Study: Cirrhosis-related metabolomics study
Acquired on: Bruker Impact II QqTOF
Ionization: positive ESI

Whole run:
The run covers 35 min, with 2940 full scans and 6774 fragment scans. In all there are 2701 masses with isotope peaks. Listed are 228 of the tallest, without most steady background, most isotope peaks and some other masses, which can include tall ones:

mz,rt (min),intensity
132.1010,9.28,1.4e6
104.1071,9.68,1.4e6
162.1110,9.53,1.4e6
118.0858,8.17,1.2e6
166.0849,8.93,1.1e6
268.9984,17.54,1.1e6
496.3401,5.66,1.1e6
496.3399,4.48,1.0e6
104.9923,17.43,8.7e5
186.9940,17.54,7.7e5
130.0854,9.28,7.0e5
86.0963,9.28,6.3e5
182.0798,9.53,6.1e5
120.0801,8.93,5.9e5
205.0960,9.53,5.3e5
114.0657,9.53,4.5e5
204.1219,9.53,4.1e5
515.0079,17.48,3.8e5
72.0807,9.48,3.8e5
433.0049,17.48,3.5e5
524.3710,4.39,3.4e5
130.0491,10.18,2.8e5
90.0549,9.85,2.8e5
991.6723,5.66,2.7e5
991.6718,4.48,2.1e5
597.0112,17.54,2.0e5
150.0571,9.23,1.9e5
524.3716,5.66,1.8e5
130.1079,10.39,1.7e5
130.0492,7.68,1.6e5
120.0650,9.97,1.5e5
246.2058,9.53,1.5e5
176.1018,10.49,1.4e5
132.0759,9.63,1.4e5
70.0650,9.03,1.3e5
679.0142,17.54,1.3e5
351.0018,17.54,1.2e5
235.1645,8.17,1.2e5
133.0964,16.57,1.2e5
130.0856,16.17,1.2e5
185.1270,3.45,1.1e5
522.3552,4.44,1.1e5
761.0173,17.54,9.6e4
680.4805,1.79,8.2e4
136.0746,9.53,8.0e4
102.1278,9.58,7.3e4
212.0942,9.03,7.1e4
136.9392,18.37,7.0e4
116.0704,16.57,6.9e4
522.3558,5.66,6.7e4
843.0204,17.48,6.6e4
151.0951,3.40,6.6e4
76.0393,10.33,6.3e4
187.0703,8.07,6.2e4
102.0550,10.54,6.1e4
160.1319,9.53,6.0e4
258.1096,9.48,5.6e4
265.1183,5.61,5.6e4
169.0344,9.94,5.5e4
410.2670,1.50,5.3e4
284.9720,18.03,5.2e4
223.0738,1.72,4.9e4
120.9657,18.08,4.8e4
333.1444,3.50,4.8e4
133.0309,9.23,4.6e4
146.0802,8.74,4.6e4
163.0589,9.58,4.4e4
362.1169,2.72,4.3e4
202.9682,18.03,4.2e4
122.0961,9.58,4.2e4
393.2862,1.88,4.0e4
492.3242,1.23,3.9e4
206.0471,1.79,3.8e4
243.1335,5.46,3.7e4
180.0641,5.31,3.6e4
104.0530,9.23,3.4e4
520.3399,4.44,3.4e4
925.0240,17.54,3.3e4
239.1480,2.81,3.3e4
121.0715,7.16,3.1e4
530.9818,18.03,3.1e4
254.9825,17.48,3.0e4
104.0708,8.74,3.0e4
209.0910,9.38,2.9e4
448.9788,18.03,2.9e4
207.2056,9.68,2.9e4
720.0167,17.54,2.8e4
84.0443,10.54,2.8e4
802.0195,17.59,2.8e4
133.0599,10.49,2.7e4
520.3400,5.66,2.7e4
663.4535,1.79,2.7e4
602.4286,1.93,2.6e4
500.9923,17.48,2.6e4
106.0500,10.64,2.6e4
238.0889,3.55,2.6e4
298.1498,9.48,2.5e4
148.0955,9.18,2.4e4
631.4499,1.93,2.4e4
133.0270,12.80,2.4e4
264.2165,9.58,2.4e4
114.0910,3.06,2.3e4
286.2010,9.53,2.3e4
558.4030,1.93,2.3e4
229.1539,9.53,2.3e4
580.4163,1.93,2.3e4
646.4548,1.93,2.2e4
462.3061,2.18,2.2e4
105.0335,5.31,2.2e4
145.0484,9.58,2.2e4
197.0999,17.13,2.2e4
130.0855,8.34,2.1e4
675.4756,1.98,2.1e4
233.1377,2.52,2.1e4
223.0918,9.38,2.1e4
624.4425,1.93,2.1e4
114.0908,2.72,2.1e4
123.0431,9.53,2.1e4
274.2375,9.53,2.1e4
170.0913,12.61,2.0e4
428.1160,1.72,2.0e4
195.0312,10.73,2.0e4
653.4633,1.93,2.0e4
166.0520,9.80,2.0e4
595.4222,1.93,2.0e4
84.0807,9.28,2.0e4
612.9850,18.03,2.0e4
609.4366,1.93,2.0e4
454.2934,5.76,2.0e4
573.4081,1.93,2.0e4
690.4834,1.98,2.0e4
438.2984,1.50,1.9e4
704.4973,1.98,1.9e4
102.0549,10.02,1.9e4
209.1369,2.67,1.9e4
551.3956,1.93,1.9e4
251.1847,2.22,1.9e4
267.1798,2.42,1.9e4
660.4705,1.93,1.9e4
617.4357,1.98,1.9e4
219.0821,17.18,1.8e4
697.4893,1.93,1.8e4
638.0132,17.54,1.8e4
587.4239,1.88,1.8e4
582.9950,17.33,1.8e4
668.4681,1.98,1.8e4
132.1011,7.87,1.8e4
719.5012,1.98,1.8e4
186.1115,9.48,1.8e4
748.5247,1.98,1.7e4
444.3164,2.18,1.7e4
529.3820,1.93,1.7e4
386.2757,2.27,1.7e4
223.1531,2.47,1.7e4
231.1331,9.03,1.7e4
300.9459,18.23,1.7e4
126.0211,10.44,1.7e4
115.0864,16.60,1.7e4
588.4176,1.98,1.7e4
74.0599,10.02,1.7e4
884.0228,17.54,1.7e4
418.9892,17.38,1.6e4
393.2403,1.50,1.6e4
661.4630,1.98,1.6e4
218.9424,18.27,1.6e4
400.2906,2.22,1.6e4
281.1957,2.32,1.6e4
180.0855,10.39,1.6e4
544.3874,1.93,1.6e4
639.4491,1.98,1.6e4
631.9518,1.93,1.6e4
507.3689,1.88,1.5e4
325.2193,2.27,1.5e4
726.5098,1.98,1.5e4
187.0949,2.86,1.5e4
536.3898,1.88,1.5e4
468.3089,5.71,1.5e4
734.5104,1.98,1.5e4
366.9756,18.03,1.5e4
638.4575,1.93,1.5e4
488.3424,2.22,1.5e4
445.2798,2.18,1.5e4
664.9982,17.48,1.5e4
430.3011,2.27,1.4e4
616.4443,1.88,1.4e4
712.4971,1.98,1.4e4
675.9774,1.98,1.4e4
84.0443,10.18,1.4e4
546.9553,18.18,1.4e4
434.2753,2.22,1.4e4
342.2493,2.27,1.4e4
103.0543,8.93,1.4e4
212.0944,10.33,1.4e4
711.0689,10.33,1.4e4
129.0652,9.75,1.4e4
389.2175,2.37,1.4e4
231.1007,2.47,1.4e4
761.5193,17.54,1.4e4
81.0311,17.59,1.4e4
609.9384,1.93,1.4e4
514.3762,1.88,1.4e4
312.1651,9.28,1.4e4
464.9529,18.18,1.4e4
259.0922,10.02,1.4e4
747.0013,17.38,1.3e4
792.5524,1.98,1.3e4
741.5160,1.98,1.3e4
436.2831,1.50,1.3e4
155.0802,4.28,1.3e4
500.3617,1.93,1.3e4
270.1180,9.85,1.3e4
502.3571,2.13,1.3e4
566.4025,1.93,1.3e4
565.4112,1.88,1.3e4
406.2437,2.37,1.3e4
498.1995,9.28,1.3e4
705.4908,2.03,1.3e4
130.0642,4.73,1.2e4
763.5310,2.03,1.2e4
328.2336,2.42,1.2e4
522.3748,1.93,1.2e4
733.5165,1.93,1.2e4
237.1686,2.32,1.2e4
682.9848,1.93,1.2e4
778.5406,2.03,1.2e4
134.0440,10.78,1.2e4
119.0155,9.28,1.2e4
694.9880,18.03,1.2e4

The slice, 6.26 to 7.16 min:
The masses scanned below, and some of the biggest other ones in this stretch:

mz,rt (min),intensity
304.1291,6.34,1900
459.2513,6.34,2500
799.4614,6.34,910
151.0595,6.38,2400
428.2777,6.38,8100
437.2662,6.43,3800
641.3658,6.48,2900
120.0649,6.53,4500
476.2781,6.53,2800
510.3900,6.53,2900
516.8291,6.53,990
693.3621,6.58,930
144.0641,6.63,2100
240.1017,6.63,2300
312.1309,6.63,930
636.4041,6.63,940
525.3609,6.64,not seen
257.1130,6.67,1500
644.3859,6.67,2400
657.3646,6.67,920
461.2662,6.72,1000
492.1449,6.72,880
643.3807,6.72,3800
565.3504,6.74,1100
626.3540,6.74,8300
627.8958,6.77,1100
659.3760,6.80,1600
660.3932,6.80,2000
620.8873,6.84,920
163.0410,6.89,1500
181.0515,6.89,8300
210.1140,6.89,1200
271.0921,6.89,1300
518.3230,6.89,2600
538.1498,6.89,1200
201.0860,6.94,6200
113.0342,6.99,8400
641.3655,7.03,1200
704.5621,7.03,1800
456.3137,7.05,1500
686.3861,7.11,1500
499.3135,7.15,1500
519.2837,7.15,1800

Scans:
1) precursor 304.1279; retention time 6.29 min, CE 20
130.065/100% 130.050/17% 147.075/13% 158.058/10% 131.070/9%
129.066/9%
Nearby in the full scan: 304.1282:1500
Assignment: [M+H]+ of C15H17N3O4, probably indol-3-ylacetylglutamine, NC(=O)CCC(NC(=O)Cc1c[nH]c2ccccc12)C(=O)O. Class: Carboxylic acids and derivatives.
Structure candidates for C15H17N3O4 [M+H]+, most likely first: 0.71 indol-3-ylacetylglutamine, NC(=O)CCC(NC(=O)Cc1c[nH]c2ccccc12)C(=O)O; 0.29 none of these
Fragment ions: 129.066 C5H9N2O2+ (loss of C10H9NO2); 130.050 C5H8NO3+ from *C(CCC(N)=O)C(=O)O; 130.065 C9H8N+ indolylmethyl (quinolinium); 147.075 C5H11N2O3+ from *NC(CCC(N)=O)C(=O)O; 158.058 C10H8NO+ from *C(=O)Cc1c[nH]c2ccccc12

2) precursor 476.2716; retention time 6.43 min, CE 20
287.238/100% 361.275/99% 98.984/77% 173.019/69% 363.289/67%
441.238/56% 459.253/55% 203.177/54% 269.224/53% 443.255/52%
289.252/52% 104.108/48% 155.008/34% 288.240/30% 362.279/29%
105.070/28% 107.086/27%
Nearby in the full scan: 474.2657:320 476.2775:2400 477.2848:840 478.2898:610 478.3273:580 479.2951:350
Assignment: Tentative composition C23H43NO7P+.
Fragment ions: 98.984 H4O4P+; 105.070 C8H9+; 107.086 C8H11+; 173.019 C3H10O6P+; 203.177 C15H23+; 269.224 C20H29+; 287.238 C20H31O+; 289.252 C20H33O+ (loss of C3H10NO6P); 441.238 C23H38O6P+ (loss of H2O + NH3); 459.253 C23H40O7P+ (loss of NH3)

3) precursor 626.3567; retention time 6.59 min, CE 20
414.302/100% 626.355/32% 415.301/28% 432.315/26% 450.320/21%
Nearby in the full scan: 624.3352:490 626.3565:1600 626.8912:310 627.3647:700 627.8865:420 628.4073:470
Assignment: Ion C32H52NO11+, likely [M+H]+ of C32H51NO11; structure open. Class: Steroids and steroid derivatives.
Structure candidates for C32H51NO11 [M+H]+, most likely first: 0.17 CC(CCC(=O)NCC(=O)O)C1CCC2C3CCC4CC(OC5OC(C(=O)O)C(O)C(O)C5O)CCC4(C)C3CC(O)C12C (in silico); 0.15 Glycochenodeoxycholic acid 3-glucuronide, CC(CCC(=O)NCC(=O)O)C1CCC2C3C(O)CC4CC(OC5OC(C(=O)O)C(O)C(O)C5O)CCC4(C)C3CCC12C; 0.68 none of these
Fragment ions: 414.302 C26H40NO3+; 450.320 C26H44NO5+ (loss of C6H8O6); 626.355 C32H52NO11+ (precursor)

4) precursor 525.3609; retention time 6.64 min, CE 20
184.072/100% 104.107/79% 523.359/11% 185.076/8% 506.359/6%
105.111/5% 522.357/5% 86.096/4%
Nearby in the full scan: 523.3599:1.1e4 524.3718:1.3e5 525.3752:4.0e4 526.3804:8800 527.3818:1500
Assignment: Tentative composition C25H54N2O7P+. Class: Glycerophospholipids.
Fragment ions: 104.107 C5H14NO+; 184.072 C5H15NO4P+

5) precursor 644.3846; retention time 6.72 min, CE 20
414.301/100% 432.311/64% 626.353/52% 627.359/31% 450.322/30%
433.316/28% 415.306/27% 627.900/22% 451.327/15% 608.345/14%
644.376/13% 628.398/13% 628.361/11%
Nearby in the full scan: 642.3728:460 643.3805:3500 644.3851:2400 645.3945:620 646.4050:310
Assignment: Ion C32H55N2O11+, likely [M+NH4]+ of C32H51NO11; structure open. The selected precursor is its M+1 isotope peak.

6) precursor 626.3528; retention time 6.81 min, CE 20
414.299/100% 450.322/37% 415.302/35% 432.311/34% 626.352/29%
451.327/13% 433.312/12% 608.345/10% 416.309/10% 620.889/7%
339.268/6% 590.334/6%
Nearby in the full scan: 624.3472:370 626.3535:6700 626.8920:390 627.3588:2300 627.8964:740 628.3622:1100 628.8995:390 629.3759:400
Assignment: Ion C32H52NO11+, likely [M+H]+ of C32H51NO11; structure open. Class: Steroids and steroid derivatives.
Structure candidates for C32H51NO11 [M+H]+, most likely first: 0.17 CC(CCC(=O)NCC(=O)O)C1CCC2C3CCC4CC(OC5OC(C(=O)O)C(O)C(O)C5O)CCC4(C)C3CC(O)C12C (in silico); 0.15 Glycochenodeoxycholic acid 3-glucuronide, CC(CCC(=O)NCC(=O)O)C1CCC2C3C(O)CC4CC(OC5OC(C(=O)O)C(O)C(O)C5O)CCC4(C)C3CCC12C; 0.68 none of these
Fragment ions: 339.268 C24H35O+; 414.299 C26H40NO3+; 432.311 C26H42NO4+ (loss of C6H10O7); 450.322 C26H44NO5+ (loss of C6H8O6); 590.334 C32H48NO9+ (loss of 2 H2O); 608.345 C32H50NO10+ (loss of H2O); 626.352 C32H52NO11+ (precursor)

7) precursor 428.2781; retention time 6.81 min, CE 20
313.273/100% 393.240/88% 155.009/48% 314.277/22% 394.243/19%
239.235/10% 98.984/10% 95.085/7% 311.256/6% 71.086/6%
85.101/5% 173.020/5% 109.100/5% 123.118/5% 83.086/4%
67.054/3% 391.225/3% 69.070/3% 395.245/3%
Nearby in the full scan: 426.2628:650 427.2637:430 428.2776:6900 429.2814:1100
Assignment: Tentative composition C19H43NO7P+. This ion alone may not settle the call.
Fragment ions: 71.086 C5H11+; 85.101 C6H13+; 95.085 C7H11+; 98.984 H4O4P+; 109.100 C8H13+; 123.118 C9H15+; 155.009 C3H8O5P+; 173.020 C3H10O6P+; 239.235 C16H31O+; 393.240 C19H38O6P+ (loss of H2O + NH3)

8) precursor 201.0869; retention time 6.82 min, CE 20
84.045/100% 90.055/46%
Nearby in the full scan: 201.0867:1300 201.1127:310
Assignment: Ion formula C8H13N2O4+; adduct and structure open.
Structure candidates, most likely first: 0.39 2-[[(2S)-5-oxopyrrolidine-2-carbonyl]amino]propanoic acid, CC(NC(=O)C1CCC(=O)N1)C(=O)O as [M+H]+; 0.10 r-glutamyl alanine, CC(NC(=O)C(N)CCC(=O)O)C(=O)O as [M+H-H2O]+; 0.51 none of these
Fragment ions: 84.045 C4H6NO+ (loss of C4H7NO3); 90.055 C3H8NO2+ (loss of C5H5NO2)

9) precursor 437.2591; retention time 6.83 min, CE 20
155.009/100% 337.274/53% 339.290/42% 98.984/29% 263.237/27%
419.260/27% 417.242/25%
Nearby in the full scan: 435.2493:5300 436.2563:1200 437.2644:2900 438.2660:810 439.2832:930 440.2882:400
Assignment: A weak lead: LPA 18:1, C21H41O7P, [M+H]+.
Fragment ions: 98.984 H4O4P+; 155.009 C3H8O5P+; 263.237 C18H31O+; 337.274 C21H37O3+; 339.290 C21H39O3+ (loss of H3PO4); 419.260 C21H40O6P+ (loss of H2O)

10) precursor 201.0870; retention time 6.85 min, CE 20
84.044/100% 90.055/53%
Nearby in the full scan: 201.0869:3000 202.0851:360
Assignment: Ion formula C8H13N2O4+; adduct and structure open.
Fragment ions: 84.044 C4H6NO+ (loss of C4H7NO3); 90.055 C3H8NO2+ (loss of C5H5NO2)

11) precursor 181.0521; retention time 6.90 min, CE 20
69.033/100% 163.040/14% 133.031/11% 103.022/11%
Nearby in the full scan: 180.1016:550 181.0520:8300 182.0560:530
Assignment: Ion formula C6H13O4S+; adduct and structure open. A better scan would help confirm this.
Fragment ions: 69.033 C4H5O+; 103.022 C4H7OS+ (loss of C2H6O3); 133.031 C5H9O2S+ (loss of CH4O2); 163.040 C6H11O3S+ (loss of H2O)

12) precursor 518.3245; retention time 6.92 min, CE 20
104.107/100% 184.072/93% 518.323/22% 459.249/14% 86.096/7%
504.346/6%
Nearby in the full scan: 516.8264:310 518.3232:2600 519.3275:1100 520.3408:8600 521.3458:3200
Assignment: Ion C26H49NO7P+, likely [M+H]+ of C26H48NO7P; structure open.
Fragment ions: 86.096 C5H12N+; 104.107 C5H14NO+; 184.072 C5H15NO4P+; 459.249 C23H40O7P+ (loss of C3H9N); 518.323 C26H49NO7P+ (precursor)

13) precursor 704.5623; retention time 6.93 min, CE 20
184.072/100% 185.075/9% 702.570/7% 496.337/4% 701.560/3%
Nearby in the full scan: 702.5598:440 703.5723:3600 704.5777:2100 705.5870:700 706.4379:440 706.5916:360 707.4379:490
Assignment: Ion C39H79NO7P+, likely [M+H]+ of C39H78NO7P; structure open.
Fragment ions: 184.072 C5H15NO4P+

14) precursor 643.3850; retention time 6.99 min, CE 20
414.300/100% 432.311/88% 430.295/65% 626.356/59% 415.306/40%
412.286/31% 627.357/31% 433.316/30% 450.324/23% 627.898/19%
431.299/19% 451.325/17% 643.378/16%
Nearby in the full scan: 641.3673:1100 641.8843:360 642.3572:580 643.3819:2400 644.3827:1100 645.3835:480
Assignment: This mass peaks at the same time as that of scan 3, and the two masses fit one molecule, C32H51NO11, as [M+H]+ there and [M+NH4]+ here. That would make the ion C32H55N2O11+.
Structure candidates for C32H51NO11 [M+NH4]+, most likely first: 0.50 Glycochenodeoxycholic acid 3-glucuronide, CC(CCC(=O)NCC(=O)O)C1CCC2C3C(O)CC4CC(OC5OC(C(=O)O)C(O)C(O)C5O)CCC4(C)C3CCC12C; 0.03 CC(CCC(=O)NCC(=O)O)C1CCC2C3CCC4CC(OC5OC(C(=O)O)C(O)C(O)C5O)CCC4(C)C3CC(O)C12C (in silico); 0.47 none of these
Fragment ions: 412.286 C19H42NO8+; 414.300 C26H40NO3+; 430.295 C26H40NO4+; 432.311 C26H42NO4+; 450.324 C26H44NO5+ (loss of C6H11NO6); 626.356 C32H52NO11+ (loss of NH3); 643.378 C32H55N2O11+ (precursor)

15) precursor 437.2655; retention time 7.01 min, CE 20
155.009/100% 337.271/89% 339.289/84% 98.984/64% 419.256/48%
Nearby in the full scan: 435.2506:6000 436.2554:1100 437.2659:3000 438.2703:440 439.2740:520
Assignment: Ion C21H42O7P+, likely [M+H]+ of C21H41O7P; structure open. A better scan would help confirm this.
Fragment ions: 98.984 H4O4P+; 155.009 C3H8O5P+; 337.271 C21H37O3+; 339.289 C21H39O3+ (loss of H3PO4); 419.256 C21H40O6P+ (loss of H2O)

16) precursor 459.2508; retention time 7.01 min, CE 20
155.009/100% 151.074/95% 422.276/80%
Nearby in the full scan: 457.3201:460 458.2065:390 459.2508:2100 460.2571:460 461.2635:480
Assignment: Appears at about the same time as scan 9, and the two masses fit one molecule, C21H41O7P, as [M+H]+ there and [M+Na]+ here. A weak lead: LPA 18:1, C21H41O7P, [M+Na]+. This ion alone may not settle the call.

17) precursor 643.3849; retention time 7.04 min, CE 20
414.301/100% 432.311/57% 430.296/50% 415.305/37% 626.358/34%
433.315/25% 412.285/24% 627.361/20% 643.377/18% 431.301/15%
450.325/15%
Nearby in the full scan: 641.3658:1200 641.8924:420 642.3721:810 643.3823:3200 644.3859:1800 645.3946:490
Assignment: This mass peaks at the same time as that of scan 3, and together they fit one molecule, C32H51NO11, as [M+H]+ there and [M+NH4]+ here. The ion is then C32H55N2O11+.
Structure candidates for C32H51NO11 [M+NH4]+, most likely first: 0.50 Glycochenodeoxycholic acid 3-glucuronide, CC(CCC(=O)NCC(=O)O)C1CCC2C3C(O)CC4CC(OC5OC(C(=O)O)C(O)C(O)C5O)CCC4(C)C3CCC12C; 0.03 CC(CCC(=O)NCC(=O)O)C1CCC2C3CCC4CC(OC5OC(C(=O)O)C(O)C(O)C5O)CCC4(C)C3CC(O)C12C (in silico); 0.47 none of these
Fragment ions: 412.285 C19H42NO8+; 414.301 C26H40NO3+; 430.296 C26H40NO4+; 432.311 C26H42NO4+; 450.325 C26H44NO5+ (loss of C6H11NO6); 626.358 C32H52NO11+ (loss of NH3); 643.377 C32H55N2O11+ (precursor)

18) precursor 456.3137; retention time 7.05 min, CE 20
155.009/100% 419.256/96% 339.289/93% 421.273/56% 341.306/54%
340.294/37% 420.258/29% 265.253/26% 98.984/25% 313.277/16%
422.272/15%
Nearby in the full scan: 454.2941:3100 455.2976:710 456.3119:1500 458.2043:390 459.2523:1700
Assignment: Likely the lipid LPA 18:0 (C21H43O7P, [M+NH4]+).

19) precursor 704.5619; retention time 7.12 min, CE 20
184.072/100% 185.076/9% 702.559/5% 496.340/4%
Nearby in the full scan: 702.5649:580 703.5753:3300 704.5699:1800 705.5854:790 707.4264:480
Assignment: Ion C39H79NO7P+, likely [M+H]+ of C39H78NO7P; structure open.
Fragment ions: 184.072 C5H15NO4P+; 496.340 C24H51NO7P+

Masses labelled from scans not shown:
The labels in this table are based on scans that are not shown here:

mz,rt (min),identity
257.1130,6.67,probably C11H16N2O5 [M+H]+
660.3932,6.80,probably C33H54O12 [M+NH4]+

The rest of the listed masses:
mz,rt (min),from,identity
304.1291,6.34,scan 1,"likely indol-3-ylacetylglutamine, C15H17N3O4 [M+H]+"
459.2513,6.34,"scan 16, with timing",probably [M+Na]+ of the molecule that gives 437.2662 (tentatively LPA 18:1)
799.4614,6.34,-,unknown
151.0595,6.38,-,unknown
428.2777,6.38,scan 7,tentatively C19H43NO7P+
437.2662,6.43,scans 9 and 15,"tentatively LPA 18:1, C21H41O7P [M+H]+"
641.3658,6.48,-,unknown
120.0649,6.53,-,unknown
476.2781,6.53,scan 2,tentatively C23H43NO7P+
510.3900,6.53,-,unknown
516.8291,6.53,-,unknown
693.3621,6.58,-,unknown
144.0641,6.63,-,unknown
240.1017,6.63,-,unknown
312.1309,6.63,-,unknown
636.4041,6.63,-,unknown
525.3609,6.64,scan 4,"tentatively C25H54N2O7P+ (not in the survey scan, so doubtful)"
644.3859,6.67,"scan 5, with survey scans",probably an isotope peak of 643.3807
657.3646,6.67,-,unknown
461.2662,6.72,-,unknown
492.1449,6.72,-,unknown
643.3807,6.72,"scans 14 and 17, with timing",probably [M+NH4]+ of the molecule that gives 626.3540 (C32H51NO11)
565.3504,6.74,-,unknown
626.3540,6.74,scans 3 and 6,probably C32H51NO11 [M+H]+
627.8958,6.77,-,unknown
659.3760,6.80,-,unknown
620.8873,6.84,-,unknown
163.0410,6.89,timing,probably an in-source fragment of the molecule that gives 181.0515 (C6H13O4S+)
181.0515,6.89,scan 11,probably C6H13O4S+
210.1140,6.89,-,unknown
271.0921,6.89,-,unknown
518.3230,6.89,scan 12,probably C26H48NO7P [M+H]+
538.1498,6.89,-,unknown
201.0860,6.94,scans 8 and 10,C8H13N2O4+
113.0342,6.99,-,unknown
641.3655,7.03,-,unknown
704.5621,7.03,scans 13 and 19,probably C39H78NO7P [M+H]+
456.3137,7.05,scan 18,"likely LPA 18:0, C21H43O7P [M+NH4]+"
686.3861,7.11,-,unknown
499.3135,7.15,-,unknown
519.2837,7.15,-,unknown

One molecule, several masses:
- At 6.43 min, 2 masses probably come from one molecule, tentatively LPA 18:1 (C21H41O7P): 437.2662 [M+H]+ and 459.2513 [M+Na]+.
- At 6.74 min, 2 masses probably come from one molecule, C32H51NO11: 626.3540 [M+H]+ and 643.3807 [M+NH4]+.